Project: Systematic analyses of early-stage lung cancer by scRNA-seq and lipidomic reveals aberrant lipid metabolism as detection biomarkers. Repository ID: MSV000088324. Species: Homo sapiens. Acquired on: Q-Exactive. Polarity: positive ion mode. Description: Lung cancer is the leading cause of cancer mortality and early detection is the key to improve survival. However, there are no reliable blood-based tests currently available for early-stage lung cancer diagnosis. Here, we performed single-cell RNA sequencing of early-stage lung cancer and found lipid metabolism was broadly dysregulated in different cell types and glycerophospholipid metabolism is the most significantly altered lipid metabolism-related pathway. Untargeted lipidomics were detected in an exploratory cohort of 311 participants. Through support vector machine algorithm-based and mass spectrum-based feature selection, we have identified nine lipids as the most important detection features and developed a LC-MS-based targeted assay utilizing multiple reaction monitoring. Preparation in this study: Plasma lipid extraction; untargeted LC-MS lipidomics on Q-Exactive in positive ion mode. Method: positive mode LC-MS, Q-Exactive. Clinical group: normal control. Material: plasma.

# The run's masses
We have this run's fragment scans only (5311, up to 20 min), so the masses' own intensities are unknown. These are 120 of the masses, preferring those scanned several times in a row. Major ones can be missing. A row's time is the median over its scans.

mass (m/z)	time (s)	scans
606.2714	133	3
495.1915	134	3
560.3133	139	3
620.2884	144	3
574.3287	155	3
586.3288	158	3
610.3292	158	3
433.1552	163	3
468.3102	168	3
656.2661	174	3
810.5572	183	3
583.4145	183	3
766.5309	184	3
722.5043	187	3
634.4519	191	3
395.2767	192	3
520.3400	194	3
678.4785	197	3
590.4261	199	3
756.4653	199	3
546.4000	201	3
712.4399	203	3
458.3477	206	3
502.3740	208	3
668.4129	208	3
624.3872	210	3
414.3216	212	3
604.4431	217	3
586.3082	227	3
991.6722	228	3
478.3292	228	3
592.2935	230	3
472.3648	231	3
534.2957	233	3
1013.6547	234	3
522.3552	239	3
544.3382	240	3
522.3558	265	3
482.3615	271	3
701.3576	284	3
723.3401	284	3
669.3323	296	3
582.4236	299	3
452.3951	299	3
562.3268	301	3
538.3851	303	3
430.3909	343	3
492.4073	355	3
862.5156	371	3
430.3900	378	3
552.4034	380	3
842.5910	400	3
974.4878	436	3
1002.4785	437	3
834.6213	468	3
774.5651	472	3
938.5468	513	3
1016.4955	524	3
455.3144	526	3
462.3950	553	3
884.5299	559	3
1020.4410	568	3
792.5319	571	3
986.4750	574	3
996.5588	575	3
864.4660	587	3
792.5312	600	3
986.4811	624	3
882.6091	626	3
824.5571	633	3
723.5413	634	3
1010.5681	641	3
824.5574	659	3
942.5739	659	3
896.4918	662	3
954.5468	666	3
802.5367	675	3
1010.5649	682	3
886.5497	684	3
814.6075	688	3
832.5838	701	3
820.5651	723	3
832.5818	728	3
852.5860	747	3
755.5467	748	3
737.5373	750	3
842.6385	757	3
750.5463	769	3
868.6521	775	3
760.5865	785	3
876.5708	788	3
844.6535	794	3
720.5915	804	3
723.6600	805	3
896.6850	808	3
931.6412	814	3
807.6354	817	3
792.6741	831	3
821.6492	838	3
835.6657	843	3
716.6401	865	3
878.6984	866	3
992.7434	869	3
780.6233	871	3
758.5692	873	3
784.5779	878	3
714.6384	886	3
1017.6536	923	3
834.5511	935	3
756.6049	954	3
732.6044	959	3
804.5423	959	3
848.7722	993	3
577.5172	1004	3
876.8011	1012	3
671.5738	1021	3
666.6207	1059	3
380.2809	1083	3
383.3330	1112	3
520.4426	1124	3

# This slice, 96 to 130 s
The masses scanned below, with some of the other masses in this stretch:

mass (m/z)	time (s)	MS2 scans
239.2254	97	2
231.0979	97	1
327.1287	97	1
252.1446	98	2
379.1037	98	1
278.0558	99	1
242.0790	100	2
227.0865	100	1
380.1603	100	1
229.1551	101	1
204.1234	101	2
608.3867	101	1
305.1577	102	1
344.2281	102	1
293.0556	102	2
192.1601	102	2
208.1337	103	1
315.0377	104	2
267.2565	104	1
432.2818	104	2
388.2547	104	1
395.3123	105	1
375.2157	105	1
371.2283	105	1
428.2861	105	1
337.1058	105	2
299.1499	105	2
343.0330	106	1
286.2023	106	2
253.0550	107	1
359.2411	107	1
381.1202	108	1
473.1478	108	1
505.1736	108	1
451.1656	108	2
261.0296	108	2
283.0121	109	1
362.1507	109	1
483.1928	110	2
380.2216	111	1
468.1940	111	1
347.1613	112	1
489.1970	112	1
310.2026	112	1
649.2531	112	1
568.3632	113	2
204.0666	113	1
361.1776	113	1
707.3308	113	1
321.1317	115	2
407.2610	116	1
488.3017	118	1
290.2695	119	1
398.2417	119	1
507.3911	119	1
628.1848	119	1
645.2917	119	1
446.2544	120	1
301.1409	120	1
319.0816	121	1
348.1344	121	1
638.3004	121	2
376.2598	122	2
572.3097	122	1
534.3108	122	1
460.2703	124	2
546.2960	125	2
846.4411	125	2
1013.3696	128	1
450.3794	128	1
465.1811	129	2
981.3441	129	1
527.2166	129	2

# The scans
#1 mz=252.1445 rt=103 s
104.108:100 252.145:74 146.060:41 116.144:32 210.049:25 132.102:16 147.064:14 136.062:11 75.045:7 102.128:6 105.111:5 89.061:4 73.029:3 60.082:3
C10H22NO6+; most likely C10H22NO6 as [M]+. No structure assigned. This scan alone may not settle the call.
Ranked candidates for C10H22NO6 [M]+:
14% C[N+](C)(C)CCOC(=O)C(O)C(O)C(O)CO (in silico)
86% not listed
Assigned peaks:
252.145 = precursor
136.062 = C4H10NO4+
132.102 = C6H14NO2+
116.144 = C7H18N+
104.108 = C5H14NO+
102.128 = C6H16N+
75.045 = C3H7O2+

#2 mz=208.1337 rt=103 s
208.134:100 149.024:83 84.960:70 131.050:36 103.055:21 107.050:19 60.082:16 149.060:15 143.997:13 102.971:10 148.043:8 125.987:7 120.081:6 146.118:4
Composition C12H18NO2+; not identified further. This scan alone may not settle the call.

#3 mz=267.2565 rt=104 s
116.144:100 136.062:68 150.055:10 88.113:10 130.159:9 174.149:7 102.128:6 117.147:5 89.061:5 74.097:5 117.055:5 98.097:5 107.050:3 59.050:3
Fragments with one fitting formula: 130.159 C8H20N+, 116.144 C7H18N+, 102.128 C6H16N+, 88.113 C5H14N+. No formula scored well. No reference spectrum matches.

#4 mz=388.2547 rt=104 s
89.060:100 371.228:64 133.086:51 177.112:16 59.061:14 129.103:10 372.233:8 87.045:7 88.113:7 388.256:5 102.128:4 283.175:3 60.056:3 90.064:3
Likely Octaethylene glycol, OCCOCCOCCOCCOCCOCCOCCOCCO (C16H34O9, [M+NH4]+). Class: Organooxygen compounds.
Ranked candidates for C16H34O9 [M+NH4]+:
89% Octaethylene glycol, OCCOCCOCCOCCOCCOCCOCCOCCO
11% not listed
Assigned peaks:
388.256 = precursor
371.228 = C16H35O9+ (loss of NH3)
177.112 = C8H17O4+
133.086 = C6H13O3+
89.060 = C4H9O2+
87.045 = C4H7O2+

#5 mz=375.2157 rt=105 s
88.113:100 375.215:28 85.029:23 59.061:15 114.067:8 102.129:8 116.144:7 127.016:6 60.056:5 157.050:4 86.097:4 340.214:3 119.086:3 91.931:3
Composition C22H31O5+; not identified further. This scan alone may not settle the call. Some main peaks are unassigned, so the spectrum may be mixed.

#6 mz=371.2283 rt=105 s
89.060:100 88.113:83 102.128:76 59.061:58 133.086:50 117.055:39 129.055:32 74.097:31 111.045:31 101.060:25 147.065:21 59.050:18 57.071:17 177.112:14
Appears at about the same time as scan 4, and together they fit one molecule, C16H34O9, as [M+NH4]+ there and [M+H]+ here. Tentatively Octaethylene glycol, OCCOCCOCCOCCOCCOCCOCCOCCO (C16H34O9, [M+H]+).
Ranked candidates for C16H34O9 [M+H]+:
59% Octaethylene glycol, OCCOCCOCCOCCOCCOCCOCCOCCO
41% not listed
Assigned peaks:
177.112 = C8H17O4+
147.065 = C6H11O4+
133.086 = C6H13O3+
129.055 = C6H9O3+
117.055 = C5H9O3+
111.045 = C6H7O2+
101.060 = C5H9O2+
89.060 = C4H9O2+
59.050 = C3H7O+
57.071 = C4H9+

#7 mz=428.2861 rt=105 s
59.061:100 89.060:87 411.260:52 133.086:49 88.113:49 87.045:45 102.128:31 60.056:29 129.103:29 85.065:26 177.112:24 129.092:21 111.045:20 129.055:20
Tentative composition C19H42NO9+.
Assigned peaks:
411.260 = C19H39O9+ (loss of NH3)
177.112 = C8H17O4+
133.086 = C6H13O3+
129.092 = C7H13O2+
129.055 = C6H9O3+
111.045 = C6H7O2+
89.060 = C4H9O2+
87.045 = C4H7O2+
85.065 = C5H9O+

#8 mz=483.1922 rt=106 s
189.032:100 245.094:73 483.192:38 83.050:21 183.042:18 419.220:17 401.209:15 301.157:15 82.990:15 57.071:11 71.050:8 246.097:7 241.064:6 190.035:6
Reads as metal adduct ion.

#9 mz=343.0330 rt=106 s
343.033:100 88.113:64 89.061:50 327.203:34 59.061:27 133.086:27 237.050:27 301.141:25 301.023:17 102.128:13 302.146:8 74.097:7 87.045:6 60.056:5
Precursor loses C2H2O to 301.023. Fragments with one fitting formula: 102.128 C6H16N+, 89.061 C4H9O2+, 88.113 C5H14N+, 87.045 C4H7O2+, 74.097 C4H12N+, 59.061 C2H7N2+. No formula scored well. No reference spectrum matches.

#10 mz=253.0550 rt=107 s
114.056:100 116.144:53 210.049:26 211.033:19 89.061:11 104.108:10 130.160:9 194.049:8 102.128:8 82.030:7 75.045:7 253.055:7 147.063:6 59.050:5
Tentative composition C7H10N4NaO5+. This ion alone may not settle the call.
Assigned peaks:
253.055 = precursor
211.033 = C6H8N2NaO5+ (loss of CH2N2)
210.049 = C6H9N3NaO4+ (loss of HNCO)
114.056 = C5H8NO2+
89.061 = C4H9O2+
82.030 = C4H4NO+
75.045 = C3H7O2+
59.050 = C3H7O+

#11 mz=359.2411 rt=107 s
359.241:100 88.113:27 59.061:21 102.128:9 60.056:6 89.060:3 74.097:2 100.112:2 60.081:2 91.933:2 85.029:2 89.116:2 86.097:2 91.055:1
Composition C17H36NaO6+; not identified further. This ion alone may not settle the call.

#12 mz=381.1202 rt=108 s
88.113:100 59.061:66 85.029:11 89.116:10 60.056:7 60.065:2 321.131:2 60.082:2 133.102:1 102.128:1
Fragments with one fitting formula: 88.113 C5H14N+, 85.029 C4H5O2+, 59.061 C2H7N2+. Formula candidates: C19H17N4O5+ 0.22. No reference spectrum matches.

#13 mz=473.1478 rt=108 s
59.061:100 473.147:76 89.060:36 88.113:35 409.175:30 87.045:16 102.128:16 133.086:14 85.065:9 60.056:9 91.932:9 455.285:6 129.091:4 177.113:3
Fragments with one fitting formula: 102.128 C6H16N+, 89.060 C4H9O2+, 88.113 C5H14N+, 87.045 C4H7O2+, 59.061 C2H7N2+. No formula scored well. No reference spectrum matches.

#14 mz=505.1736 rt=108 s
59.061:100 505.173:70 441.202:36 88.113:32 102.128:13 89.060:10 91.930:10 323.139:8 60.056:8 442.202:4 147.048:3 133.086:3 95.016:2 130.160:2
Fragments with one fitting formula: 102.128 C6H16N+, 89.060 C4H9O2+, 88.113 C5H14N+, 59.061 C2H7N2+. No formula scored well. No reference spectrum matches.

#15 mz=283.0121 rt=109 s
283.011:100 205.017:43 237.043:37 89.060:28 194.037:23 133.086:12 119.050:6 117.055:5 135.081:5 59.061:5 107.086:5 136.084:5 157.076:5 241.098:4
Fragments with one fitting formula: 117.055 C5H9O3+, 89.060 C4H9O2+, 59.061 C2H7N2+. No formula scored well. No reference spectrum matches.

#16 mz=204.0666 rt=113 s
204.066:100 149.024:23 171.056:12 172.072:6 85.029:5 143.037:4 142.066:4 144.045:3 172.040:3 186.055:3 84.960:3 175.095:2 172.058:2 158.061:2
Reads as metal adduct ion.

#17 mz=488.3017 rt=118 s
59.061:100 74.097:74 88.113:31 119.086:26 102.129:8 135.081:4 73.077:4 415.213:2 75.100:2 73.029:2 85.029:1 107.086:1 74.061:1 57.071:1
Tentative composition C26H43NNaO6+. This ion alone may not settle the call.
Assigned peaks:
135.081 = C9H11O+
119.086 = C9H11+
102.129 = C6H16N+
88.113 = C5H14N+
74.097 = C4H12N+

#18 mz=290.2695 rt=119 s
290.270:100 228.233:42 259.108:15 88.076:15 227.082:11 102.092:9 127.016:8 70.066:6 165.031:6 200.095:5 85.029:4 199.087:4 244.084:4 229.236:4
Likely 2-[decyl-[2-(2-hydroxyethoxy)ethyl]amino]ethanol, CCCCCCCCCCN(CCO)CCOCCO or a close isomer (C16H35NO3, [M+H]+).
Assigned peaks:
290.270 = precursor
228.233 = C14H30NO+ (loss of C2H6O2)
102.092 = C5H12NO+
88.076 = C4H10NO+
85.029 = C4H5O2+
70.066 = C4H8N+

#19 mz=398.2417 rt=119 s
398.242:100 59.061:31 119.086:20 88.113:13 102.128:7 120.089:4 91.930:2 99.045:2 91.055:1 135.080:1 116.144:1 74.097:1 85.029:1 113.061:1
Tentative composition C21H33N3NaO3+. This ion alone may not settle the call.
Assigned peaks:
398.242 = precursor
119.086 = C9H11+
102.128 = C6H16N+
99.045 = C5H7O2+
88.113 = C5H14N+
59.061 = C2H7N2+

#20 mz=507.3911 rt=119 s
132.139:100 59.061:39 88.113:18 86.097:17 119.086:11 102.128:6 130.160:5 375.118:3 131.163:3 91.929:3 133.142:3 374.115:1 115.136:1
Fragments with one fitting formula: 132.139 C7H18NO+, 130.160 C8H20N+, 119.086 C9H11+, 102.128 C6H16N+, 88.113 C5H14N+, 86.097 C5H12N+, 59.061 C2H7N2+. Formula candidates: C28H51N4O4+ 0.12. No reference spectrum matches.

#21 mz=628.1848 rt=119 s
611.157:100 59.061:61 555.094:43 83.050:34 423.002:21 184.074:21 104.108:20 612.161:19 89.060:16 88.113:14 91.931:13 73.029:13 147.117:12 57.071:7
Fragments with one fitting formula: 104.108 C5H14NO+, 89.060 C4H9O2+, 88.113 C5H14N+, 73.029 C3H5O2+, 59.061 C2H7N2+, 57.071 C4H9+. No formula scored well. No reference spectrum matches.

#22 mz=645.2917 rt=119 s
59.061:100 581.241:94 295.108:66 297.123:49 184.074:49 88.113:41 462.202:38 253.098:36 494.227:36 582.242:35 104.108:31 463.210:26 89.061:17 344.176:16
Fragments with one fitting formula: 104.108 C5H14NO+, 89.061 C4H9O2+, 88.113 C5H14N+, 59.061 C2H7N2+. No formula scored well. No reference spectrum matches.

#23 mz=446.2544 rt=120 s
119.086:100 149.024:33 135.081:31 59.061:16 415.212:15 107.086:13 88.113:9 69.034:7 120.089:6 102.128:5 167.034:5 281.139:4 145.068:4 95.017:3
C25H36NO6+; most likely C25H32O6 as [M+NH4]+. No structure assigned. This scan alone may not settle the call.
Ranked candidates for C25H32O6 [M+NH4]+:
11% Cc1ccc(C2OC(C(O)CO)C3OC(c4ccc(C)c(C)c4)OC(C)C3O2)cc1C
7% Cc1ccc(C2OC3COC(c4ccc(C(C)C)cc4)OC3C(C(O)CO)O2)cc1C
4% Cc1ccc(C2OCC3OC(c4ccc(C(C)C)cc4)OC(C(O)CO)C3O2)cc1C
78% not listed
Assigned peaks:
415.212 = C24H31O6+ (loss of CH5N)
281.139 = C15H21O5+
167.034 = C8H7O4+
149.024 = C8H5O3+
135.081 = C9H11O+
119.086 = C9H11+
107.086 = C8H11+
69.034 = C4H5O+

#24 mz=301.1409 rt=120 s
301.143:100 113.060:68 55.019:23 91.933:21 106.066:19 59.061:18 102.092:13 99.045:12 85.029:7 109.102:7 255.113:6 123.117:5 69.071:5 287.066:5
Tentative composition C16H22NaO4+. This spectrum alone may not be enough to confirm it.
Assigned peaks:
301.143 = precursor
123.117 = C9H15+
113.060 = C6H9O2+
109.102 = C8H13+
99.045 = C5H7O2+
85.029 = C4H5O2+
69.071 = C5H9+
55.019 = C3H3O+

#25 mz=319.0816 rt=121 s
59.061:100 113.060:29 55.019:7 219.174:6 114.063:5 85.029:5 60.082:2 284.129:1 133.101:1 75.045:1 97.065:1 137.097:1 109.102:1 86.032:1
Fragments with one fitting formula: 59.061 C2H7N2+, 55.019 C3H3O+. No formula scored well. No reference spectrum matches.

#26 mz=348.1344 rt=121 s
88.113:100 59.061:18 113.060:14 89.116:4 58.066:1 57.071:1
Formula candidates: C20H18N3O3+ 0.55. The first would be C20H17N3O3 as [M+H]+. Assuming C20H18N3O3+: fragments: 113.060 C6H9O2+, 59.061 C2H7N2+. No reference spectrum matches.

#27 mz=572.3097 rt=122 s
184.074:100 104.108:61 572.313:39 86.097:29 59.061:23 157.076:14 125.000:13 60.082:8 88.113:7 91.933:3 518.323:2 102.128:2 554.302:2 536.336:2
Fragments with one fitting formula: 104.108 C5H14NO+, 88.113 C5H14N+, 86.097 C5H12N+, 60.082 C3H10N+, 59.061 C2H7N2+. No formula scored well. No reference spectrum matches.

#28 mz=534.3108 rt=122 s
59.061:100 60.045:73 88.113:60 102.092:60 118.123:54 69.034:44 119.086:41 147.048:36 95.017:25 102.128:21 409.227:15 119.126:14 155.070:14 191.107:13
Fragments with one fitting formula: 118.123 C6H16NO+, 102.128 C6H16N+, 88.113 C5H14N+, 60.045 C2H6NO+, 59.061 C2H7N2+. No formula scored well. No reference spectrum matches.

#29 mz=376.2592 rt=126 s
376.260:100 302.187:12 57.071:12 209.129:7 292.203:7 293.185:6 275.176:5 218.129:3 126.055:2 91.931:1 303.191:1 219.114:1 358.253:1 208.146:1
Likely CC(C)(C)C(=O)Nc1cc(NC(=O)C(C)(C)C)cc(NC(=O)C(C)(C)C)c1 (C21H33N3O3, [M+H]+). Class: Benzene and substituted derivatives.
Ranked candidates for C21H33N3O3 [M+H]+:
75% CC(C)(C)C(=O)Nc1cc(NC(=O)C(C)(C)C)cc(NC(=O)C(C)(C)C)c1
25% not listed
Assigned peaks:
376.260 = precursor
358.253 = C21H32N3O2+ (loss of H2O)
302.187 = C17H24N3O2+ (loss of C4H10O)
292.203 = C16H26N3O2+ (loss of C5H8O)
275.176 = C16H23N2O2+
219.114 = C12H15N2O2+
218.129 = C12H16N3O+
209.129 = C11H17N2O2+
208.146 = C11H18N3O+
126.055 = C6H8NO2+
57.071 = C4H9+

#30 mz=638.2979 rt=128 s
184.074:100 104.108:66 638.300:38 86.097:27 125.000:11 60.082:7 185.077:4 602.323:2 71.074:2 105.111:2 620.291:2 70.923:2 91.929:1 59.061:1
Fragments with one fitting formula: 104.108 C5H14NO+, 86.097 C5H12N+, 60.082 C3H10N+. No formula scored well. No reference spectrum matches.

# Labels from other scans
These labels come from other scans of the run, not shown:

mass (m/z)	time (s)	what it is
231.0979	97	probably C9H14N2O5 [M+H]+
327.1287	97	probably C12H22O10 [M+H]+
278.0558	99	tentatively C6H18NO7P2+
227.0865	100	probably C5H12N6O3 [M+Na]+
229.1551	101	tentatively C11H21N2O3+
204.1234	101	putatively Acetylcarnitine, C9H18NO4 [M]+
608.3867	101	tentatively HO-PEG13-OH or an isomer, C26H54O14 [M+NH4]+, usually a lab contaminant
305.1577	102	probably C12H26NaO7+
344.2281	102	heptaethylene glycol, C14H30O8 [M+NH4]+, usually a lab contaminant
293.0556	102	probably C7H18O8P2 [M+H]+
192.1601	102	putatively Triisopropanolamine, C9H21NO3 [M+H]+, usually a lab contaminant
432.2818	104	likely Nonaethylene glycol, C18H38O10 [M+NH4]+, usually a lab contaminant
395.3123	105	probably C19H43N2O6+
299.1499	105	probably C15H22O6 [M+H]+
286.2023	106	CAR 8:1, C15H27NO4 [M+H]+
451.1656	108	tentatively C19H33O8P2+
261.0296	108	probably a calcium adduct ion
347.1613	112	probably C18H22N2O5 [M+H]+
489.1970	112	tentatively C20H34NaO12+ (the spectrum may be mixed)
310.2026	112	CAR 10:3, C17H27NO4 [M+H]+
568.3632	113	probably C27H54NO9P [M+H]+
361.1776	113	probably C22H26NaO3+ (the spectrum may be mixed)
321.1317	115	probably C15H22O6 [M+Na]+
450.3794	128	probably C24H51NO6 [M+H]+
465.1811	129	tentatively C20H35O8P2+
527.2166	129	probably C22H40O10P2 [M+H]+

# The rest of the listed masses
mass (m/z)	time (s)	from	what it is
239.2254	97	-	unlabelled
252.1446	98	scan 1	probably C10H22NO6 [M]+
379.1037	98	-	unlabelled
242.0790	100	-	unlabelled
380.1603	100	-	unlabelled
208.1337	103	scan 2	probably C12H18NO2+
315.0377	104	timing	probably [M+Na]+ of the molecule that gives 293.0556 (C7H18O8P2)
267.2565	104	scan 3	unlabelled
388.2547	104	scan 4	likely Octaethylene glycol, C16H34O9 [M+NH4]+, usually a lab contaminant
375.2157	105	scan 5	probably C22H31O5+ (the spectrum may be mixed)
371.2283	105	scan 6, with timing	probably [M+H]+ of the molecule that gives 388.2547 (likely Octaethylene glycol), usually a lab contaminant
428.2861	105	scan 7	tentatively C19H42NO9+
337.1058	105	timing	probably [M+K]+ of the molecule that gives 299.1499 (C15H22O6)
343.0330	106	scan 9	unlabelled
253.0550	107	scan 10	tentatively C7H10N4NaO5+
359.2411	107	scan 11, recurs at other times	probably C17H36NaO6+ (perhaps background, or a peak's tail)
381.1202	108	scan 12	unlabelled
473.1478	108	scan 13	unlabelled
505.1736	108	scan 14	unlabelled
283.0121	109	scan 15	unlabelled
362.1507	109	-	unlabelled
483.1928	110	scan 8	probably a metal adduct ion
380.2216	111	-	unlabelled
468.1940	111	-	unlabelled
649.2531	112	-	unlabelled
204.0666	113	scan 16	probably a metal adduct ion
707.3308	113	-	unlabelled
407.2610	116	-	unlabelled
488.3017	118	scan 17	tentatively C26H43NNaO6+
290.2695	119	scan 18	likely 2-[decyl-[2-(2-hydroxyethoxy)ethyl]amino]ethanol or an isomer, C16H35NO3 [M+H]+, usually a lab contaminant
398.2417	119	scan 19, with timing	probably [M+Na]+ of the molecule that gives 376.2598 (C21H33N3O3), usually a lab contaminant
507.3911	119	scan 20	unlabelled
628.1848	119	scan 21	unlabelled
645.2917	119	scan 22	unlabelled
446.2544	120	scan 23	probably C25H32O6 [M+NH4]+
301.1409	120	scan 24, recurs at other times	tentatively C16H22NaO4+ (perhaps background, or a peak's tail)
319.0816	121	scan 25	unlabelled
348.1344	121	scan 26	unlabelled
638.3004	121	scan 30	unlabelled
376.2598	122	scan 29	likely CC(C)(C)C(=O)Nc1cc(NC(=O)C(C)(C)C)cc(NC(=O)C(C)(C)C)c1, C21H33N3O3 [M+H]+, usually a lab contaminant
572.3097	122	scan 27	unlabelled
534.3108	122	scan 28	unlabelled
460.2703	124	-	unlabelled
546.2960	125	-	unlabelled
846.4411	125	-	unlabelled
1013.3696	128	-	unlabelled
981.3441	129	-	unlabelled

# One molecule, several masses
- At 102 s, 2 masses probably come from one molecule, C7H18O8P2: 293.0556 [M+H]+ and 315.0377 [M+Na]+.
- At 104 s, 2 masses probably come from one molecule, likely Octaethylene glycol (C16H34O9), usually a lab contaminant: 388.2547 [M+NH4]+ and 371.2283 [M+H]+.
- At 105 s, 2 masses probably come from one molecule, C15H22O6: 299.1499 [M+H]+ and 337.1058 [M+K]+.
- At 122 s, 2 masses probably come from one molecule, likely CC(C)(C)C(=O)Nc1cc(NC(=O)C(C)(C)C)cc(NC(=O)C(C)(C)C)c1 (C21H33N3O3), usually a lab contaminant: 376.2598 [M+H]+ and 398.2417 [M+Na]+.